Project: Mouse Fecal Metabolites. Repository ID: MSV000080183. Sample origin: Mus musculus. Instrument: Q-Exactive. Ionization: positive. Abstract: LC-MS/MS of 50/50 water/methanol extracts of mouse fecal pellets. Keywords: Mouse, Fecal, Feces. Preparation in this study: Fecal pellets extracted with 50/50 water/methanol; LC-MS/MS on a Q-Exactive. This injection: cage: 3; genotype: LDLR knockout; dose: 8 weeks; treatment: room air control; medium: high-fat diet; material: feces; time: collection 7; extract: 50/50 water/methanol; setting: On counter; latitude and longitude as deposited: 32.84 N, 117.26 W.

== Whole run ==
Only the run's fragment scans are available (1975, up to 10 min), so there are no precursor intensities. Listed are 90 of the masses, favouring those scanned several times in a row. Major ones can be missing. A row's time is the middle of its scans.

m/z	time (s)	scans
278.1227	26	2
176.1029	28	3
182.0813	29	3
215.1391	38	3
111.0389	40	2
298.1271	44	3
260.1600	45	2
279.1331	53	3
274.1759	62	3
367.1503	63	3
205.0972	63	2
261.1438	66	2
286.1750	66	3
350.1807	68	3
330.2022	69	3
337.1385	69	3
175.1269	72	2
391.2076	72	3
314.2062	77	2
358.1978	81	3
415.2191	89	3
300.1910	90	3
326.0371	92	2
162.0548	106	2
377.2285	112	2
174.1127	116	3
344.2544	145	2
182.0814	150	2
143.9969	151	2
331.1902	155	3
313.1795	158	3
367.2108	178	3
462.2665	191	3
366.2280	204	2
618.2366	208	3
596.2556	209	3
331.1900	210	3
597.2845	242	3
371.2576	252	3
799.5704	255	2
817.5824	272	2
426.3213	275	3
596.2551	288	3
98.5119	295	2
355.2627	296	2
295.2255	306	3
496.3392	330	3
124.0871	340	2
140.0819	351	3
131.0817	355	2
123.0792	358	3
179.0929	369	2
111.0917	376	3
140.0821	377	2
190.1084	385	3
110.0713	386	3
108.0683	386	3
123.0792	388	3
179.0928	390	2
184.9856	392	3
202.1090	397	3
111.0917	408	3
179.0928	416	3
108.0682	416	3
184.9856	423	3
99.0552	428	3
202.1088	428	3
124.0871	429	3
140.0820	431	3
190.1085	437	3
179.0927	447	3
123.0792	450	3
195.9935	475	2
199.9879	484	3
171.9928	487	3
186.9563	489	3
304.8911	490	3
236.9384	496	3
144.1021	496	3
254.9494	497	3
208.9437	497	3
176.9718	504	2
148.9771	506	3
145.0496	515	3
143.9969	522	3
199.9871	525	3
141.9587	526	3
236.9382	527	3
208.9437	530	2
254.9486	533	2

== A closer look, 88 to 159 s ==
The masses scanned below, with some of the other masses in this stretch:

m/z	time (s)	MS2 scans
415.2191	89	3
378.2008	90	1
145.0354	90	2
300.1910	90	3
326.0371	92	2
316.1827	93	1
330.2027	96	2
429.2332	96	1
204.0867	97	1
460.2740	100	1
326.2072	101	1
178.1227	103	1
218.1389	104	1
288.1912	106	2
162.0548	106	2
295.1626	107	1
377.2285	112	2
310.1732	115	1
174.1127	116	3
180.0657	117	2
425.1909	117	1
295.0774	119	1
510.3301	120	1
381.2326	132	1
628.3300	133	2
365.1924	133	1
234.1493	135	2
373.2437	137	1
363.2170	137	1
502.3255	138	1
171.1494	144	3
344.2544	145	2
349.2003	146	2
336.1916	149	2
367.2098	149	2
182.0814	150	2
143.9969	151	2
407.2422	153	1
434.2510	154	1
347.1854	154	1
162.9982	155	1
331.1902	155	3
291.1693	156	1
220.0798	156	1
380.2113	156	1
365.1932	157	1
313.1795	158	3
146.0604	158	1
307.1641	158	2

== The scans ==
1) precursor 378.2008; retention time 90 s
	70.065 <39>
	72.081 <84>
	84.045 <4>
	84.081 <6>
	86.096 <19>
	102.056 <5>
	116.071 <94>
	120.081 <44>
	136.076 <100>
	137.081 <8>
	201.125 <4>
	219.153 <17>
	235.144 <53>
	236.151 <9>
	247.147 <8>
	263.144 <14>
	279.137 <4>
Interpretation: Ion C19H28N3O5+, likely [M+H]+ of C19H27N3O5; structure open. Confidence 0.96. Class: Carboxylic acids and derivatives.
Ranked candidates for C19H27N3O5 [M+H]+:
Val-Tyr-Pro, CC(C)C(N)C(=O)NC(Cc1ccc(O)cc1)C(=O)N1CCCC1C(=O)O (0.27)
Tyr-Val-Pro, CC(C)C(NC(=O)C(N)Cc1ccc(O)cc1)C(=O)N1CCCC1C(=O)O (0.20)
none of these (0.53)
Annotated peaks:
236.151 = C10H22NO5+ loss of C9H6N2
235.144 = C13H19N2O2+ loss of C6H9NO3
136.076 = C8H10NO+
120.081 = C8H10N+
116.071 = C5H10NO2+
102.056 = C4H8NO2+
86.096 = C5H12N+
84.081 = C5H10N+
84.045 = C4H6NO+
72.081 = C4H10N+
70.065 = C4H8N+

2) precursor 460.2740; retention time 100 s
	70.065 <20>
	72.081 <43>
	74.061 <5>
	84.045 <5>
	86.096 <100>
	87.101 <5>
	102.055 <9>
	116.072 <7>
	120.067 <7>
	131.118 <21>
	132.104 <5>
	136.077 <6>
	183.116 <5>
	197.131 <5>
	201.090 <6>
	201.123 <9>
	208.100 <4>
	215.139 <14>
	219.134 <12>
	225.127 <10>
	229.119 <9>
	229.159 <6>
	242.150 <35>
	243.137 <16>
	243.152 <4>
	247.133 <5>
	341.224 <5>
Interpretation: Ion C20H38N5O7+, likely [M+H]+ of C20H37N5O7; structure open. Confidence 0.98.
Annotated peaks:
247.133 = C15H19O3+
243.137 = C16H19O2+
242.150 = C11H20N3O3+
229.159 = C16H21O+
229.119 = C10H17N2O4+
225.127 = C16H17O+
219.134 = C9H19N2O4+
215.139 = C10H19N2O3+
201.123 = C9H17N2O3+
201.090 = C13H13O2+
197.131 = C15H17+
183.116 = C14H15+
131.118 = C6H15N2O+
116.072 = C5H10NO2+
102.055 = C4H8NO2+
86.096 = C5H12N+
84.045 = C4H6NO+
74.061 = C3H8NO+
72.081 = C4H10N+
70.065 = C4H8N+

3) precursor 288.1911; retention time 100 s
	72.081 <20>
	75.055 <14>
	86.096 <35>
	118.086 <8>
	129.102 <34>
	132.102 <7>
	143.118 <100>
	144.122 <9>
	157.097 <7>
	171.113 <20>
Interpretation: Ion C13H26N3O4+, likely [M+H]+ of C13H25N3O4; structure open. Confidence 0.99.
Ranked candidates for C13H25N3O4 [M+H]+:
Gly-Ile-Val, CCC(C)C(NC(=O)CN)C(=O)NC(C(=O)O)C(C)C (0.23)
Gly-Leu-Val, CC(C)CC(NC(=O)CN)C(=O)NC(C(=O)O)C(C)C (0.07)
none of these (0.70)
Annotated peaks:
171.113 = C8H15N2O2+ loss of C5H11NO2
157.097 = C7H13N2O2+ loss of C6H13NO2
143.118 = C7H15N2O+ loss of C6H11NO3
132.102 = C6H14NO2+ loss of C7H12N2O2
129.102 = C6H13N2O+ loss of C7H13NO3
118.086 = C5H12NO2+ loss of C8H14N2O2
86.096 = C5H12N+
75.055 = C2H7N2O+
72.081 = C4H10N+

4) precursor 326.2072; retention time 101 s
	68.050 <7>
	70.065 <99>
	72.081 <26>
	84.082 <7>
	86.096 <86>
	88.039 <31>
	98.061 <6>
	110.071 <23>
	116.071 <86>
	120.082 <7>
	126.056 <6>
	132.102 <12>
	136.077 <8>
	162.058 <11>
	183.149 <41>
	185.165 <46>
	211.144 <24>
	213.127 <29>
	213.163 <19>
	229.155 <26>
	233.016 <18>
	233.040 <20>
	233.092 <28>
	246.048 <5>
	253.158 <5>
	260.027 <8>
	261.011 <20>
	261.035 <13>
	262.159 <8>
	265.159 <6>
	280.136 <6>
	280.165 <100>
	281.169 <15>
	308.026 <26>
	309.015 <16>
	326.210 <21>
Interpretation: Ion C16H28N3O4+, likely [M+H]+ of C16H27N3O4; structure open. Confidence 0.99.
Ranked candidates for C16H27N3O4 [M+H]+:
Ile-Pro-Pro, CCC(C)C(N)C(=O)N1CCCC1C(=O)N1CCCC1C(=O)O (0.10)
Leu-Pro-Pro, CC(C)CC(N)C(=O)N1CCCC1C(=O)N1CCCC1C(=O)O (0.05)
Pro-Ile-Pro, CCC(C)C(NC(=O)C1CCCN1)C(=O)N1CCCC1C(=O)O (0.04)
none of these (0.81)
Annotated peaks:
326.210 = precursor
280.165 = C14H22N3O3+ loss of C2H6O
229.155 = C11H21N2O3+ loss of C5H7NO
213.127 = C15H17O+
211.144 = C11H19N2O2+ loss of C5H9NO2
185.165 = C10H21N2O+ loss of C6H7NO3
183.149 = C10H19N2O+ loss of C6H9NO3
132.102 = C6H14NO2+ loss of C10H14N2O2
116.071 = C5H10NO2+
110.071 = C5H8N3+
98.061 = C5H8NO+
88.039 = C3H6NO2+
86.096 = C5H12N+
84.082 = C5H10N+
72.081 = C4H10N+
70.065 = C4H8N+
68.050 = C4H6N+

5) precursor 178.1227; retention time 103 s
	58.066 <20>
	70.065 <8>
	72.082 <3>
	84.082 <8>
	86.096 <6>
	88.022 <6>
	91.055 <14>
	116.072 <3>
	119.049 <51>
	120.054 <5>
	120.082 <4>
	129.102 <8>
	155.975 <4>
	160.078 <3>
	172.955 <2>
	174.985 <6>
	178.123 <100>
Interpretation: Composition C11H16NO+; not identified further. Confidence 1.00.
Ranked candidates for C11H16NO [M]+:
(3-formylphenyl)methyl-trimethylazanium, C[N+](C)(C)Cc1cccc(C=O)c1 (0.27)
(2-formylphenyl)methyl-trimethylazanium, C[N+](C)(C)Cc1ccccc1C=O (0.27)
trimethyl(phenacyl)azanium, C[N+](C)(C)CC(=O)c1ccccc1 (0.16)
(4-formylphenyl)methyl-trimethylazanium, C[N+](C)(C)Cc1ccc(C=O)cc1 (0.04)
none of these (0.26)
Annotated peaks:
178.123 = precursor
120.082 = C8H10N+ loss of C3H6O
119.049 = C8H7O+ loss of C3H9N
91.055 = C7H7+ loss of C4H9NO
86.096 = C5H12N+ loss of C6H4O
84.082 = C5H10N+ loss of C6H6O
72.082 = C4H10N+ loss of C7H6O
70.065 = C4H8N+ loss of C7H8O
58.066 = C3H8N+ loss of C8H8O

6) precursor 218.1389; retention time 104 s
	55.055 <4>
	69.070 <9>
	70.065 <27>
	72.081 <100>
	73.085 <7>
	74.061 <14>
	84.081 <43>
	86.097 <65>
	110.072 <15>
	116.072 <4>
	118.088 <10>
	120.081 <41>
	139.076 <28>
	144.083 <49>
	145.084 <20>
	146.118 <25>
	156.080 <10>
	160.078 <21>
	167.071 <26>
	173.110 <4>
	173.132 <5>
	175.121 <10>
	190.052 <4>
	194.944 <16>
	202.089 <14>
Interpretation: Composition C10H20NO4+; not identified further. Confidence 1.00. Class: Carboxylic acids and derivatives.
Annotated peaks:
146.118 = C7H16NO2+ loss of C3H4O2
139.076 = C8H11O2+
120.081 = C8H10N+
118.088 = C5H12NO2+ loss of C5H8O2
116.072 = C5H10NO2+ loss of C5H10O2
86.097 = C5H12N+ loss of C5H8O4
84.081 = C5H10N+ loss of C5H10O4
74.061 = C3H8NO+ loss of C7H12O3
72.081 = C4H10N+ loss of C6H10O4
70.065 = C4H8N+ loss of C6H12O4
69.070 = C5H9+ loss of C5H11NO4
55.055 = C4H7+ loss of C6H13NO4

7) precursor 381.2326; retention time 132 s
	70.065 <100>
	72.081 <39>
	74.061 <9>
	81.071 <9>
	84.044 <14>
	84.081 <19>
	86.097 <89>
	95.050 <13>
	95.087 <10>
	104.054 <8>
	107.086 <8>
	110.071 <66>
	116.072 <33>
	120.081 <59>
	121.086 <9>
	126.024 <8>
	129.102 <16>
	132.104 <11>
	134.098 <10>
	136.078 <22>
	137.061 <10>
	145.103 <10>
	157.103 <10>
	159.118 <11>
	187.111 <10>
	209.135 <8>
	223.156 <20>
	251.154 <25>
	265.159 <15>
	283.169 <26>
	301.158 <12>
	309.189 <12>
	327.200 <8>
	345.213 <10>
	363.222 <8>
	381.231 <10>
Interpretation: Low-mass fragments fit 120.081 C8H10N+, 107.086 C8H11+, 95.087 C7H11+, 95.050 C6H7O+, 86.097 C5H12N+, 84.081 C5H10N+, 84.044 C4H6NO+, 81.071 C6H9+, 74.061 C3H8NO+, 72.081 C4H10N+, 70.065 C4H8N+. Possible markers: 120.081 (phenylalanine immonium), 86.097 (leucine or isoleucine immonium), 84.081 (lysine or pipecolate immonium). No formula scored well. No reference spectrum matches.

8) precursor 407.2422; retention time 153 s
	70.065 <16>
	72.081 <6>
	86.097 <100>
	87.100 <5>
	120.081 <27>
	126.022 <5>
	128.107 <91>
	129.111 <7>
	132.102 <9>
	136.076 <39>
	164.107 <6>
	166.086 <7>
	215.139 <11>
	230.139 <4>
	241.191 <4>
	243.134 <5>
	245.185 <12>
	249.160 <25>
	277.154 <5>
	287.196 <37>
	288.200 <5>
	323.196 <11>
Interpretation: Low-mass fragments fit 120.081 C8H10N+, 86.097 C5H12N+, 72.081 C4H10N+, 70.065 C4H8N+. Possible markers: 120.081 (phenylalanine immonium), 86.097 (leucine or isoleucine immonium), 70.065 (proline immonium). No formula scored well. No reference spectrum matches.

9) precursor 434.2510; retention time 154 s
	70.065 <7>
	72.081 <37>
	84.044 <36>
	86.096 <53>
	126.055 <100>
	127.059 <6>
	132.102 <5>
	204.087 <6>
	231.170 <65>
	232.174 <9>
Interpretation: Ion C19H36N3O8+, likely [M+H]+ of C19H35N3O8; structure open. Confidence 0.88.
Annotated peaks:
231.170 = C11H23N2O3+
204.087 = C8H14NO5+
132.102 = C6H14NO2+
126.055 = C6H8NO2+
86.096 = C5H12N+
84.044 = C4H6NO+
72.081 = C4H10N+
70.065 = C4H8N+

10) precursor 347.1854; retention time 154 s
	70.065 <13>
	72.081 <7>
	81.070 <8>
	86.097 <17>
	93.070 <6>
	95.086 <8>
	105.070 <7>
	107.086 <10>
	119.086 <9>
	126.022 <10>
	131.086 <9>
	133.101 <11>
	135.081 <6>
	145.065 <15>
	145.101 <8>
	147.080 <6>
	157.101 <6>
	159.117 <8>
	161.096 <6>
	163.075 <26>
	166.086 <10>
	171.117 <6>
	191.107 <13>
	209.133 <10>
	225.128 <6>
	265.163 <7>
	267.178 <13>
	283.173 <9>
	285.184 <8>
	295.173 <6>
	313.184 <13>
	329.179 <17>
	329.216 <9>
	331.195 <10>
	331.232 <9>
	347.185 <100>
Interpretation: Low-mass fragments fit 171.117 C13H15+, 159.117 C12H15+, 157.101 C12H13+, 145.101 C11H13+, 133.101 C10H13+, 131.086 C10H11+, 119.086 C9H11+, 107.086 C8H11+, 105.070 C8H9+, 95.086 C7H11+, 93.070 C7H9+, 86.097 C5H12N+, 81.070 C6H9+, 72.081 C4H10N+, 70.065 C4H8N+. Possible markers: 86.097 (leucine or isoleucine immonium), 70.065 (proline immonium). No formula scored well. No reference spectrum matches.

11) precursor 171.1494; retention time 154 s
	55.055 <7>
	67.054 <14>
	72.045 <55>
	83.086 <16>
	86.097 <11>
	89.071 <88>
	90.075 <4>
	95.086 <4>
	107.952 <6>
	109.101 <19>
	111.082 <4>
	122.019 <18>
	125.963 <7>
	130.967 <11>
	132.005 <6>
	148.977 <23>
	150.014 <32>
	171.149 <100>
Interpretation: [M+H]+ of C9H18N2O; best candidate, uncertain: 3-Cyclohexyl-1,1-dimethylurea, CN(C)C(=O)NC1CCCCC1. Confidence 0.61.
Ranked candidates for C9H18N2O [M+H]+:
3-Cyclohexyl-1,1-dimethylurea, CN(C)C(=O)NC1CCCCC1 (0.61)
none of these (0.39)
Annotated peaks:
171.149 = precursor
111.082 = C7H11O+ loss of C2H8N2
109.101 = C8H13+ loss of CH6N2O
95.086 = C7H11+ loss of C2H8N2O
89.071 = C3H9N2O+ loss of C6H10
86.097 = C5H12N+ loss of C4H7NO
83.086 = C6H11+ loss of C3H8N2O
72.045 = C3H6NO+ loss of C6H13N
67.054 = C5H7+ loss of C4H12N2O
55.055 = C4H7+ loss of C5H12N2O

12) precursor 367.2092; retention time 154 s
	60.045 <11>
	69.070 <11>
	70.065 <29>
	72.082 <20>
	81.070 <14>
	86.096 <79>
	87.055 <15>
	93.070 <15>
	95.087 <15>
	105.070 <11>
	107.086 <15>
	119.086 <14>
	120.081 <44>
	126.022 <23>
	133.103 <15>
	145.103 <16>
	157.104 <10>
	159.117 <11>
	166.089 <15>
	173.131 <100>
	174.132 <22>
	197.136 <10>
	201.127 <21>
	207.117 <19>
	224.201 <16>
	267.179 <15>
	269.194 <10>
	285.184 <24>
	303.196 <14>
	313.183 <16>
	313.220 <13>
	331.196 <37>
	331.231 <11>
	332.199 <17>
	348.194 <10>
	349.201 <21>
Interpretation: Low-mass fragments fit 159.117 C12H15+, 120.081 C8H10N+, 119.086 C9H11+, 107.086 C8H11+, 105.070 C8H9+, 95.087 C7H11+, 93.070 C7H9+, 87.055 C3H7N2O+, 86.096 C5H12N+, 81.070 C6H9+, 72.082 C4H10N+, 70.065 C4H8N+, 69.070 C5H9+, 60.045 C2H6NO+. Possible markers: 120.081 (phenylalanine immonium), 86.096 (leucine or isoleucine immonium), 70.065 (proline immonium). No formula scored well. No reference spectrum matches.

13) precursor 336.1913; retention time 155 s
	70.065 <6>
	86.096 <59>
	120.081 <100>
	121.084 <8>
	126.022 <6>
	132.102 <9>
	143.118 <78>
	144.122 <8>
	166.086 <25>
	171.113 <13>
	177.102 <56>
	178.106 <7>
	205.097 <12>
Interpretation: Tentatively Gly-Leu-Phe, CC(C)CC(NC(=O)CN)C(=O)NC(Cc1ccccc1)C(=O)O or a related isomer (C17H25N3O4, [M+H]+). Confidence 0.52. Class: Carboxylic acids and derivatives.
Ranked candidates for C17H25N3O4 [M+H]+:
Gly-Leu-Phe, CC(C)CC(NC(=O)CN)C(=O)NC(Cc1ccccc1)C(=O)O (0.29)
Gly-Phe-Leu, CC(C)CC(NC(=O)C(Cc1ccccc1)NC(=O)CN)C(=O)O (0.05)
Gly-Phe-Ile, CCC(C)C(NC(=O)C(Cc1ccccc1)NC(=O)CN)C(=O)O (0.05)
Gly-Ile-Phe, CCC(C)C(NC(=O)CN)C(=O)NC(Cc1ccccc1)C(=O)O (0.05)
none of these (0.56)
Annotated peaks:
205.097 = C11H13N2O2+ loss of C6H13NO2
177.102 = C10H13N2O+ loss of C7H13NO3
171.113 = C8H15N2O2+ loss of C9H11NO2
166.086 = C9H12NO2+ loss of C8H14N2O2
143.118 = C7H15N2O+ loss of C10H11NO3
132.102 = C6H14NO2+
120.081 = C8H10N+
86.096 = C5H12N+
70.065 = C4H8N+

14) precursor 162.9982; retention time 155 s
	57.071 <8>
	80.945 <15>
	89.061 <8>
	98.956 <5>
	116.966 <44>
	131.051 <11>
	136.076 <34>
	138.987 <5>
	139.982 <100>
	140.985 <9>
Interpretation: Reads as inorganic or metal-containing ion. Confidence 0.80.

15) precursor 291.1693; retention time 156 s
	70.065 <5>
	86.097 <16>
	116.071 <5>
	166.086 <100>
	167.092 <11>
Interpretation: Candidate ion formulas, none certain: C16H23N2O3+ 0.50. If right, neutral C16H22N2O3, [M+H]+. If C16H23N2O3+: assigned product ions: 166.086 C9H12NO2+, 116.071 C5H10NO2+, 86.097 C5H12N+, 70.065 C4H8N+. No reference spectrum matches.

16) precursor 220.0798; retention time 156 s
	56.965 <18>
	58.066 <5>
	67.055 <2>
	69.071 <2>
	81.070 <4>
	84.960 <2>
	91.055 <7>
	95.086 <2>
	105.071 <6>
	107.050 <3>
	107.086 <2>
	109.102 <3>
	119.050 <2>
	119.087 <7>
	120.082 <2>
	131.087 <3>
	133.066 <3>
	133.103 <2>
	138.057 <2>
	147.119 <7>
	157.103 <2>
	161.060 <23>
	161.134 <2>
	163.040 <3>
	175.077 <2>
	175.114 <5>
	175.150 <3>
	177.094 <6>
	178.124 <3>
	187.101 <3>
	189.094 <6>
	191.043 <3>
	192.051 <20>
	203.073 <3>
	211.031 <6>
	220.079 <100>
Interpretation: Low-mass fragments fit 131.087 C10H11+, 120.082 C8H10N+, 107.086 C8H11+, 107.050 C7H7O+, 105.071 C8H9+, 95.086 C7H11+, 91.055 C7H7+, 81.070 C6H9+, 69.071 C5H9+, 67.055 C5H7+, 58.066 C3H8N+. Possible markers: 91.055 (benzyl or tropylium). No formula scored well. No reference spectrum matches.

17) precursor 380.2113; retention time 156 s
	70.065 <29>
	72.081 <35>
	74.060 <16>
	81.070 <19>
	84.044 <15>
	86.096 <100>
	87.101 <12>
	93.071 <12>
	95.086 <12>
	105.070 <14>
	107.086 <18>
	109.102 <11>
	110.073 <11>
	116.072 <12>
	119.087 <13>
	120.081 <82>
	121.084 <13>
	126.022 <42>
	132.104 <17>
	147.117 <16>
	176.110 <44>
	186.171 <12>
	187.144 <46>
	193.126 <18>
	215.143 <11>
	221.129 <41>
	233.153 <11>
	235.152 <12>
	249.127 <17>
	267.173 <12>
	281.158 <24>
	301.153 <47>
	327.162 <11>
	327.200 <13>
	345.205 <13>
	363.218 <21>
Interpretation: Low-mass fragments fit 147.117 C11H15+, 120.081 C8H10N+, 109.102 C8H13+, 107.086 C8H11+, 105.070 C8H9+, 95.086 C7H11+, 93.071 C7H9+, 86.096 C5H12N+, 84.044 C4H6NO+, 81.070 C6H9+, 74.060 C3H8NO+, 72.081 C4H10N+, 70.065 C4H8N+. Possible markers: 120.081 (phenylalanine immonium), 86.096 (leucine or isoleucine immonium), 70.065 (proline immonium). No formula scored well. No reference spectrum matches.

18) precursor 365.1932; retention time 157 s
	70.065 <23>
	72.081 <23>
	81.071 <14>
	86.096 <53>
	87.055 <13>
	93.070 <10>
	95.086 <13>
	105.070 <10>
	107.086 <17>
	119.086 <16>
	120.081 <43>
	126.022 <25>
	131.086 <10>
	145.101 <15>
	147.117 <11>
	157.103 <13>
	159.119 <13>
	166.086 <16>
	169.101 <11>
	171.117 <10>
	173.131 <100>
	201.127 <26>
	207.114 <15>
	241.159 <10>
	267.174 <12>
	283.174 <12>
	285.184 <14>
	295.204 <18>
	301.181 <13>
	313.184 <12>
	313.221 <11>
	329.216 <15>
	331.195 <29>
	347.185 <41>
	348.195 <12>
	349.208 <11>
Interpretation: Losses from the precursor: H2O to 347.185, HCl to 329.216. Low-mass fragments fit 171.117 C13H15+, 169.101 C13H13+, 147.117 C11H15+, 145.101 C11H13+, 131.086 C10H11+, 120.081 C8H10N+, 119.086 C9H11+, 107.086 C8H11+, 105.070 C8H9+, 95.086 C7H11+, 93.070 C7H9+, 87.055 C3H7N2O+, 86.096 C5H12N+, 81.071 C6H9+, 72.081 C4H10N+, 70.065 C4H8N+. Possible markers: 120.081 (phenylalanine immonium), 86.096 (leucine or isoleucine immonium), 70.065 (proline immonium). Candidate ion formulas, none certain: C16H25N6O4+ 0.13. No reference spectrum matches.

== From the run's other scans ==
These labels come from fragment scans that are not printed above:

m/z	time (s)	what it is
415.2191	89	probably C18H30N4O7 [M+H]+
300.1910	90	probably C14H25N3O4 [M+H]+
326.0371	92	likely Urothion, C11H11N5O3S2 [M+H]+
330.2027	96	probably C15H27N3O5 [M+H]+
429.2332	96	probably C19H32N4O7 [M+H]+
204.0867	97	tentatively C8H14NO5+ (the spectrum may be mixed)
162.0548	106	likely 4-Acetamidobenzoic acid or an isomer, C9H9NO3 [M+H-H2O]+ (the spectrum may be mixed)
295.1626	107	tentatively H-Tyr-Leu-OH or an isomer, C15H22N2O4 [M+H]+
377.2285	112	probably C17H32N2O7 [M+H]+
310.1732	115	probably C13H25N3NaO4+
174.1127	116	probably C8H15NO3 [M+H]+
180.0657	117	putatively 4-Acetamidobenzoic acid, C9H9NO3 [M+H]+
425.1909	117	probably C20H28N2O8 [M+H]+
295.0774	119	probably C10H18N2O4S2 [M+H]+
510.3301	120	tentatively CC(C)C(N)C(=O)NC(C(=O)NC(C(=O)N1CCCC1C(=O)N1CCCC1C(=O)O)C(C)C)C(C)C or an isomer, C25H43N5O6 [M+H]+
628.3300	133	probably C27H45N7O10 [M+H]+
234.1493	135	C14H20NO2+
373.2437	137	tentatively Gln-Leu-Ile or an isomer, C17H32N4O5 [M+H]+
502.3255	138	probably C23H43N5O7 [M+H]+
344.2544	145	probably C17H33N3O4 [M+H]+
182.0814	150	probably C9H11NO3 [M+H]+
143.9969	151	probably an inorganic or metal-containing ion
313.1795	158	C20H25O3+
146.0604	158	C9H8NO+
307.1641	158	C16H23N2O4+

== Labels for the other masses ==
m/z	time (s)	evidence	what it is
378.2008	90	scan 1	probably C19H27N3O5 [M+H]+
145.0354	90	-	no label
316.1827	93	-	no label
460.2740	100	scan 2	probably C20H37N5O7 [M+H]+
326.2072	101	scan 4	probably C16H27N3O4 [M+H]+
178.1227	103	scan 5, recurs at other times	C11H16NO+ (perhaps background, or a peak's tail)
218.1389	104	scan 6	C10H20NO4+
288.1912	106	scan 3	probably C13H25N3O4 [M+H]+
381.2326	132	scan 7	no label
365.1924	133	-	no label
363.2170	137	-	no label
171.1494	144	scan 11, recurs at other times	tentatively 3-Cyclohexyl-1,1-dimethylurea, C9H18N2O [M+H]+ (perhaps background, or a peak's tail)
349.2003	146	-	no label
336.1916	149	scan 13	tentatively Gly-Leu-Phe or an isomer, C17H25N3O4 [M+H]+
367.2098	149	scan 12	no label
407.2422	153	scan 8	no label
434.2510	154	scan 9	probably C19H35N3O8 [M+H]+
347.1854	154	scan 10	no label
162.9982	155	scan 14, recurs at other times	probably an inorganic or metal-containing ion (perhaps background, or a peak's tail)
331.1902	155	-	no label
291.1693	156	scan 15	no label
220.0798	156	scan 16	no label
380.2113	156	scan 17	no label
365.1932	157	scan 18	no label